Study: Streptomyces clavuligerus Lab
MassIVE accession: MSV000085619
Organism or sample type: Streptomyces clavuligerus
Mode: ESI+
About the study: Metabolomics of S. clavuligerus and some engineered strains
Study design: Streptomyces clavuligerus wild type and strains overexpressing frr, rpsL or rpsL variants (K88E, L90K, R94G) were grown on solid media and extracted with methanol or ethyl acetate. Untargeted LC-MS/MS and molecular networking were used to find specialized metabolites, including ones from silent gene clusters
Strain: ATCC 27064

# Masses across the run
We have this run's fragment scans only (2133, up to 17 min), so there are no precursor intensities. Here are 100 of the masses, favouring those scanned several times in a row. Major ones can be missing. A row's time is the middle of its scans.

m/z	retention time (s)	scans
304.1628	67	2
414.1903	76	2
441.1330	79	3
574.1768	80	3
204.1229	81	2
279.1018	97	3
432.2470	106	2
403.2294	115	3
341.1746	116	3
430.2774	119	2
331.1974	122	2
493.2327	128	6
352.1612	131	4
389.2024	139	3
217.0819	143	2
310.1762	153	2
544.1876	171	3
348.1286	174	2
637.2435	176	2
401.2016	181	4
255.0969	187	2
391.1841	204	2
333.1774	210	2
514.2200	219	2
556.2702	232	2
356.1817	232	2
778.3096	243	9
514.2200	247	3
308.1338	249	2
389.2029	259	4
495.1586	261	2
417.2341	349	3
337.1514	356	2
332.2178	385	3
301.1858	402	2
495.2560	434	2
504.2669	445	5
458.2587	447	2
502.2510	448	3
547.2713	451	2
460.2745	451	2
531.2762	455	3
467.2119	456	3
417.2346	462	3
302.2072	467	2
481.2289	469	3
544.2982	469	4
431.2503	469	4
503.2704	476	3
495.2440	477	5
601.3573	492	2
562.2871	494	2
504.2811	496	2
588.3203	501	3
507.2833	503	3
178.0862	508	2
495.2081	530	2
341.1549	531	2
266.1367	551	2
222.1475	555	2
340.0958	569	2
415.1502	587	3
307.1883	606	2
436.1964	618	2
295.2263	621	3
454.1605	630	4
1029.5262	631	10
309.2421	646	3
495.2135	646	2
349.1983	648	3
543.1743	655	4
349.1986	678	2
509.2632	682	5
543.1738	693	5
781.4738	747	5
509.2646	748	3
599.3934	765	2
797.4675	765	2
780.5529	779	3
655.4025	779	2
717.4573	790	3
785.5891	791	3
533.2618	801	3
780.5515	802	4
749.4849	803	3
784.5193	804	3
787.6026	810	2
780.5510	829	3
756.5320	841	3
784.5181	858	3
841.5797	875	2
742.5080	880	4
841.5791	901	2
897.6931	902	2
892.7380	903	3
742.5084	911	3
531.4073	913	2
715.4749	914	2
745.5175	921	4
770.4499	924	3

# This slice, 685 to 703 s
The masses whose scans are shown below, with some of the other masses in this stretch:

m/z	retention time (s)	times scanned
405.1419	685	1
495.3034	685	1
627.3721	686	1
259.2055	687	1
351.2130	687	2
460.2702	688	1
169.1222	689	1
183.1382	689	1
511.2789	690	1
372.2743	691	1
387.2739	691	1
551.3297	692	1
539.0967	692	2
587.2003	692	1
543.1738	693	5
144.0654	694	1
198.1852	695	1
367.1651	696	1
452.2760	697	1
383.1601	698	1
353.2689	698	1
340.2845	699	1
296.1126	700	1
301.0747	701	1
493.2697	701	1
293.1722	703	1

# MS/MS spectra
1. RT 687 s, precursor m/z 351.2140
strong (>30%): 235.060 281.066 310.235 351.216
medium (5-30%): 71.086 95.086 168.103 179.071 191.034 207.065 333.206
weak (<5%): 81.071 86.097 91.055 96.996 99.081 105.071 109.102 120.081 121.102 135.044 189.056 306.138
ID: Best ion formula, uncertain: C18H32NaO5+. The call may need more than this one scan. Much of the strong signal is not assigned to this ion.

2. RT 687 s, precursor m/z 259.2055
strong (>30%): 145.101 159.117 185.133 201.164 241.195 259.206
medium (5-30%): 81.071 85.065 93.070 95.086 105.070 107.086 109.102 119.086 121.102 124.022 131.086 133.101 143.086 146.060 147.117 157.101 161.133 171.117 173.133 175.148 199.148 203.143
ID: Ion formula C18H27O+; adduct and structure open.
Peaks:
81.071 C6H9+
85.065 C5H9O+
93.070 C7H9+
95.086 C7H11+
105.070 C8H9+
107.086 C8H11+
109.102 C8H13+
119.086 C9H11+
121.102 C9H13+
131.086 C10H11+
133.101 C10H13+
143.086 C11H11+
145.101 C11H13+
147.117 C11H15+
157.101 C12H13+
159.117 C12H15+
161.133 C12H17+ (loss of C6H10O)
171.117 C13H15+ (loss of C5H12O)
173.133 C13H17+ (loss of C5H10O)
175.148 C13H19+ (loss of C5H8O)
185.133 C14H17+ (loss of C4H10O)
199.148 C15H19+ (loss of C3H8O)
201.164 C15H21+ (loss of C3H6O)
203.143 C14H19O+ (loss of C4H8)
241.195 C18H25+ (loss of H2O)
259.206 precursor

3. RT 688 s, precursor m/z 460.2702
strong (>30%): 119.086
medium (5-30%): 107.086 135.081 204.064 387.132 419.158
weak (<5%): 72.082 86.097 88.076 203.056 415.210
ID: By mass alone: 135.081 C9H11O+, 119.086 C9H11+, 107.086 C8H11+. Candidate ion formulas, none certain: C26H38NO6+, score 0.12. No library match.

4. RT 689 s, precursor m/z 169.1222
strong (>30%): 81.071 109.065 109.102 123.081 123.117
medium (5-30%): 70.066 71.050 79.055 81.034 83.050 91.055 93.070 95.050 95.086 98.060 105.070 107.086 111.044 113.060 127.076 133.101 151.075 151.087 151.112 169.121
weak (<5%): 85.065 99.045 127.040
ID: Precursor ion composition C10H17O2+; no structure assigned.
Peaks:
71.050 C4H7O+ (loss of C6H10O)
79.055 C6H7+ (loss of C4H10O2)
81.034 C5H5O+ (loss of C5H12O)
81.071 C6H9+ (loss of C4H8O2)
83.050 C5H7O+ (loss of C5H10O)
85.065 C5H9O+ (loss of C5H8O)
91.055 C7H7+
93.070 C7H9+ (loss of C3H8O2)
95.050 C6H7O+ (loss of C4H10O)
95.086 C7H11+ (loss of C3H6O2)
99.045 C5H7O2+ (loss of C5H10)
105.070 C8H9+
107.086 C8H11+ (loss of C2H6O2)
109.065 C7H9O+ (loss of C3H8O)
109.102 C8H13+ (loss of C2H4O2)
111.044 C6H7O2+ (loss of C4H10)
113.060 C6H9O2+ (loss of C4H8)
123.081 C8H11O+ (loss of C2H6O)
123.117 C9H15+ (loss of CH2O2)
127.076 C7H11O2+ (loss of C3H6)
133.101 C10H13+ (loss of 2 H2O)
151.112 C10H15O+ (loss of H2O)
169.121 precursor

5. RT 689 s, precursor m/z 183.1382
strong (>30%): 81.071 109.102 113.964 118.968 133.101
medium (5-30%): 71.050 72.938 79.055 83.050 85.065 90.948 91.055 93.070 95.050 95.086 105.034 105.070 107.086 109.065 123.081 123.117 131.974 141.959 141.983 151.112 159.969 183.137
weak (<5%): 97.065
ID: Ion formula C11H19O2+; adduct and structure open.
Peaks:
71.050 C4H7O+
79.055 C6H7+
81.071 C6H9+
83.050 C5H7O+
85.065 C5H9O+ (loss of C6H10O)
91.055 C7H7+
93.070 C7H9+ (loss of C4H10O2)
95.050 C6H7O+ (loss of C5H12O)
95.086 C7H11+ (loss of C4H8O2)
97.065 C6H9O+ (loss of C5H10O)
105.070 C8H9+
107.086 C8H11+ (loss of C3H8O2)
109.065 C7H9O+ (loss of C4H10O)
109.102 C8H13+ (loss of C3H6O2)
123.081 C8H11O+ (loss of C3H8O)
123.117 C9H15+ (loss of C2H4O2)
133.101 C10H13+
151.112 C10H15O+ (loss of CH4O)
183.137 precursor

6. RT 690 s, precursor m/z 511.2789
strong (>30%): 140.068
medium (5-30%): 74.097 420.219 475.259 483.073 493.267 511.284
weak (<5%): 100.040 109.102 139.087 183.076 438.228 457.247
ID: Best ion formula, uncertain: C29H39N2O6+. This scan alone may not settle the call. Much of the strong signal is not assigned to this ion.

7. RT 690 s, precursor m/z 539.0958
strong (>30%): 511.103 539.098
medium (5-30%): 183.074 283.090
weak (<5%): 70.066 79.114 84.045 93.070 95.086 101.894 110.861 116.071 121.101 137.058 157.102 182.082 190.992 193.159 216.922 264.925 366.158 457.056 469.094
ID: Mass differences fit CO to 511.103. By mass alone: 121.101 C9H13+, 93.070 C7H9+. No confident formula. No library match.

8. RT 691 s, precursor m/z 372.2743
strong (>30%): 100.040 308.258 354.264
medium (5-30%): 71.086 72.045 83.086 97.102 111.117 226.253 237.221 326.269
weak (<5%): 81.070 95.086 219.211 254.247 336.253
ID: Ion C20H38NO5+, likely [M+H]+ of C20H37NO5; structure open.
Structure candidates for C20H37NO5 [M+H]+, most likely first:
CCCCCCCCCCCCCCC(NC(=O)CCC(=O)O)C(=O)O (in silico), p=0.18
none of these, p=0.82
Peaks:
71.086 C5H11+
72.045 C3H6NO+
81.070 C6H9+
83.086 C6H11+
97.102 C7H13+
100.040 C4H6NO2+
111.117 C8H15+
219.211 C16H27+
226.253 C15H32N+
237.221 C16H29O+
254.247 C16H32NO+
308.258 C19H34NO2+ (loss of CH2O2 + H2O)
326.269 C19H36NO3+ (loss of CH2O2)
336.253 C20H34NO3+ (loss of 2 H2O)
354.264 C20H36NO4+ (loss of H2O)

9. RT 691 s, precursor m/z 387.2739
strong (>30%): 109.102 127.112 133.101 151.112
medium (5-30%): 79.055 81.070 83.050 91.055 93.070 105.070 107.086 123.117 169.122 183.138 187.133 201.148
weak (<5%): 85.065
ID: Best ion formula, uncertain: C21H39O6+.
Peaks:
79.055 C6H7+
81.070 C6H9+
83.050 C5H7O+
91.055 C7H7+
93.070 C7H9+
105.070 C8H9+
107.086 C8H11+
109.102 C8H13+
123.117 C9H15+
127.112 C8H15O+
133.101 C10H13+
151.112 C10H15O+
169.122 C10H17O2+
183.138 C11H19O2+
187.133 C10H19O3+
201.148 C11H21O3+

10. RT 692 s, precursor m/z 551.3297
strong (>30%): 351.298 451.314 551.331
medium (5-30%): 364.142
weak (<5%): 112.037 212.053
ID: Ion C27H48N2NaO8+, likely [M+Na]+ of C27H48N2O8; structure open.
Peaks:
212.053 C7H11NNaO5+
351.298 C19H40N2NaO2+
451.314 C23H44N2NaO5+
551.331 precursor

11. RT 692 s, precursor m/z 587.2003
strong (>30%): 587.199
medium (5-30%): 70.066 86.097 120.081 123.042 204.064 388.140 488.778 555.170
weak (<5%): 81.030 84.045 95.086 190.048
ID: By mass alone: 120.081 C8H10N+, 84.045 C4H6NO+. Candidate ion formulas, none certain: C30H32N2NaO9+, score 0.08. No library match.

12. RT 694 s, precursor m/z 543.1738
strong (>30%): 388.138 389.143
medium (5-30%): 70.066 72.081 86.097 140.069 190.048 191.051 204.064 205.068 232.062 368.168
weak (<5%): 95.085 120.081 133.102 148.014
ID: By mass alone: 86.097 C5H12N+, 70.066 C4H8N+. No confident formula. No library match.

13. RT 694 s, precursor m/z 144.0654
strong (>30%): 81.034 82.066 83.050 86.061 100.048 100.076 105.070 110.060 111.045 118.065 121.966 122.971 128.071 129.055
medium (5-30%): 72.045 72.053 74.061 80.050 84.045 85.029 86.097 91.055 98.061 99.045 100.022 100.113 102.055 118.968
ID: Ion formula C6H10NO3+; adduct and structure open.

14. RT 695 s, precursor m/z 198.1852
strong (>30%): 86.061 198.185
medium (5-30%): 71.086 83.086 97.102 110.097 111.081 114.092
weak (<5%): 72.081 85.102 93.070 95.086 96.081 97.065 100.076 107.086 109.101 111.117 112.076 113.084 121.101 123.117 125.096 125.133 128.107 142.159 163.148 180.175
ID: Ion C12H24NO+, likely [M+H]+ of C12H23NO; structure open.
Peaks:
71.086 C5H11+
72.081 C4H10N+
83.086 C6H11+
85.102 C6H13+
86.061 C4H8NO+
93.070 C7H9+
95.086 C7H11+
96.081 C6H10N+
97.102 C7H13+
100.076 C5H10NO+ (loss of C7H14)
107.086 C8H11+
109.101 C8H13+ (loss of C4H11NO)
110.097 C7H12N+ (loss of C5H12O)
111.081 C7H11O+ (loss of C5H13N)
111.117 C8H15+ (loss of C4H9NO)
112.076 C6H10NO+ (loss of C6H14)
114.092 C6H12NO+ (loss of C6H12)
121.101 C9H13+
128.107 C7H14NO+ (loss of C5H10)
163.148 C12H19+ (loss of H2O + NH3)
180.175 C12H22N+ (loss of H2O)
198.185 precursor

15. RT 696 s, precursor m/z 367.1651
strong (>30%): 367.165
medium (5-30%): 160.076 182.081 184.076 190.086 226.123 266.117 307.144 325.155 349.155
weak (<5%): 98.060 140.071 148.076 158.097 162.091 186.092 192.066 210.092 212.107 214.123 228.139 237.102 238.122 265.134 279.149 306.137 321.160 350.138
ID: Ion C21H23N2O4+, likely [M+H]+ of C21H22N2O4; structure open.
Structure candidates for C21H22N2O4 [M+H]+, most likely first:
Speradine a, CC(=O)C1=C(O)C2C3C4C(=O)N(C)c5cccc(c54)CC3C(C)(C)N2C1=O, p=0.40
none of these, p=0.60
Peaks:
98.060 C5H8NO+
140.071 C7H10NO2+
148.076 C9H10NO+
158.097 C11H12N+
160.076 C10H10NO+
162.091 C10H12NO+
182.081 C9H12NO3+
184.076 C12H10NO+
186.092 C12H12NO+
190.086 C11H12NO2+
192.066 C10H10NO3+
210.092 C14H12NO+
212.107 C14H14NO+
214.123 C14H16NO+
226.123 C15H16NO+
228.139 C15H18NO+
237.102 C15H13N2O+
238.122 C16H16NO+
265.134 C17H17N2O+
266.117 C17H16NO2+
279.149 C18H19N2O+ (loss of C3H4O3)
307.144 C19H19N2O2+ (loss of C2H4O2)
321.160 C20H21N2O2+ (loss of CH2O2)
325.155 C19H21N2O3+ (loss of C2H2O)
349.155 C21H21N2O3+ (loss of H2O)
350.138 C21H20NO4+ (loss of NH3)
367.165 precursor

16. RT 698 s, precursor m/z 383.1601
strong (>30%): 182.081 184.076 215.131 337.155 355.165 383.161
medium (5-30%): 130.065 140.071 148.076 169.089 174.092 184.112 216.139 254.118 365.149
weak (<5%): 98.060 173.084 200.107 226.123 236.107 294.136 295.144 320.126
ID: C21H23N2O5+ fits the precursor's mass; [M+H]+ of C21H22N2O5. Structure not assigned.
Peaks:
98.060 C5H8NO+
130.065 C9H8N+
140.071 C7H10NO2+
148.076 C9H10NO+
174.092 C11H12NO+
182.081 C9H12NO3+
184.076 C12H10NO+
184.112 C13H14N+
215.131 C14H17NO+•
216.139 C14H18NO+
226.123 C15H16NO+
254.118 C16H16NO2+
295.144 C18H19N2O2+ (loss of C3H4O3)
337.155 C20H21N2O3+ (loss of CH2O2)
355.165 C20H23N2O4+ (loss of CO)
365.149 C21H21N2O4+ (loss of H2O)
383.161 precursor

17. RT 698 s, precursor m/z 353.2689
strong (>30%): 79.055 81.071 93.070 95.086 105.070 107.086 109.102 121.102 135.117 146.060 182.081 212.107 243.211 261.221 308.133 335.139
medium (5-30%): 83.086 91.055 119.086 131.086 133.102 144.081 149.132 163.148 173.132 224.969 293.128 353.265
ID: Ion formula C21H37O4+; adduct and structure open.
Peaks:
79.055 C6H7+
81.071 C6H9+
83.086 C6H11+
91.055 C7H7+
93.070 C7H9+
95.086 C7H11+
105.070 C8H9+
107.086 C8H11+
109.102 C8H13+
119.086 C9H11+
121.102 C9H13+
131.086 C10H11+
133.102 C10H13+
135.117 C10H15+
149.132 C11H17+
163.148 C12H19+
173.132 C13H17+
243.211 C18H27+
261.221 C18H29O+ (loss of C3H8O3)

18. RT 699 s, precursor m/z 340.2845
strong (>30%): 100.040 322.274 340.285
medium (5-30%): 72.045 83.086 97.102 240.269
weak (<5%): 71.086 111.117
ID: Ion C20H38NO3+, likely [M+H]+ of C20H37NO3; structure open.
Structure candidates for C20H37NO3 [M+H]+, most likely first:
CCCCCCC=CCCCCCCCCNC(=O)CCC(=O)O (in silico), p=0.20
none of these, p=0.80
Peaks:
71.086 C5H11+
72.045 C3H6NO+
83.086 C6H11+
97.102 C7H13+
100.040 C4H6NO2+
111.117 C8H15+
240.269 C16H34N+
322.274 C20H36NO2+ (loss of H2O)
340.285 precursor

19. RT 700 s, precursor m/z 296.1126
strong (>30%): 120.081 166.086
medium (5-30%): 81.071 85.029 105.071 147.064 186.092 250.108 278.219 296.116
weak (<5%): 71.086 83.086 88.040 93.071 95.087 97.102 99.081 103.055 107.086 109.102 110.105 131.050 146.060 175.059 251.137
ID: Ion C14H18NO6+, likely [M+H]+ of C14H17NO6; structure open. Class: Carboxylic acids and derivatives.
Structure candidates for C14H17NO6 [M+H]+, most likely first:
O=C(CCC(O)C(=O)O)NC(Cc1ccccc1)C(=O)O (in silico), p=0.20
2-[[(1R)-1-carboxy-2-phenylethyl]amino]pentanedioic acid, O=C(O)CCC(NC(Cc1ccccc1)C(=O)O)C(=O)O, p=0.03
none of these, p=0.77
Peaks:
71.086 C5H11+
81.071 C6H9+
85.029 C4H5O2+
95.087 C7H11+
97.102 C7H13+
103.055 C8H7+
105.071 C8H9+
120.081 C8H10N+
166.086 C9H12NO2+
186.092 C12H12NO+
250.108 C13H16NO4+ (loss of CH2O2)
296.116 precursor

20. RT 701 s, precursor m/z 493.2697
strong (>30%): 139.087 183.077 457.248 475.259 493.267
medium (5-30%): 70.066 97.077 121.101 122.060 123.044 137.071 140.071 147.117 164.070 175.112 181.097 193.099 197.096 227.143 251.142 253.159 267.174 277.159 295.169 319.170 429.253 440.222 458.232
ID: Ion C29H37N2O5+, likely [M+H]+ of C29H36N2O5; structure open.
Structure candidates for C29H36N2O5 [M+H]+, most likely first:
CC(=O)C1C(C)CC2C1C=CC1C3CC=CC(=O)NCCCc4[nH]c(O)c(c4O)C(=O)C=CC3CC12, p=0.34
none of these, p=0.66
Peaks:
70.066 C4H8N+
97.077 C5H9N2+
121.101 C9H13+
122.060 C7H8NO+
123.044 C7H7O2+
137.071 C7H9N2O+
139.087 C7H11N2O+
140.071 C7H10NO2+
147.117 C11H15+
164.070 C9H10NO2+
175.112 C12H15O+
181.097 C9H13N2O2+
183.077 C8H11N2O3+
197.096 C14H13O+
227.143 C16H19O+
253.159 C18H21O+
267.174 C19H23O+
277.159 C20H21O+
295.169 C20H23O2+
319.170 C22H23O2+
440.222 C29H30NO3+ (loss of 2 H2O + NH3)
457.248 C29H33N2O3+ (loss of 2 H2O)
458.232 C29H32NO4+ (loss of H2O + NH3)
475.259 C29H35N2O4+ (loss of H2O)
493.267 precursor

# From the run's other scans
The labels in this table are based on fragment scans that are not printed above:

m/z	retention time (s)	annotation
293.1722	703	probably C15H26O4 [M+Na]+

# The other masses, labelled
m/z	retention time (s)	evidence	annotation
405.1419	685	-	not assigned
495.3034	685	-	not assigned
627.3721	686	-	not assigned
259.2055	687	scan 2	C18H27O+
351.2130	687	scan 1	tentatively C18H32NaO5+ (the spectrum may be mixed)
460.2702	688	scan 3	not assigned
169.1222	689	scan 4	C10H17O2+
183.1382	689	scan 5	C11H19O2+
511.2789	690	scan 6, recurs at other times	tentatively C29H39N2O6+ (the spectrum may be mixed) (perhaps background, or a peak's tail)
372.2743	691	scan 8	probably C20H37NO5 [M+H]+
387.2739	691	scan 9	tentatively C21H39O6+
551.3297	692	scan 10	probably C27H48N2O8 [M+Na]+
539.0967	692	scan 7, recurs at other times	not assigned (perhaps background, or a peak's tail)
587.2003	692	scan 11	not assigned
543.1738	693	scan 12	not assigned
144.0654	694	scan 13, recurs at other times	probably C6H10NO3+ (perhaps background, or a peak's tail)
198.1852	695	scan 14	probably C12H23NO [M+H]+
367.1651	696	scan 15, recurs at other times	probably C21H22N2O4 [M+H]+ (perhaps background, or a peak's tail)
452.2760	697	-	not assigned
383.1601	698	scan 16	probably C21H22N2O5 [M+H]+
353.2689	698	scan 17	C21H37O4+
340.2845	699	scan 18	probably C20H37NO3 [M+H]+
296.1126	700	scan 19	probably C14H17NO6 [M+H]+
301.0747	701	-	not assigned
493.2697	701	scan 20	probably C29H36N2O5 [M+H]+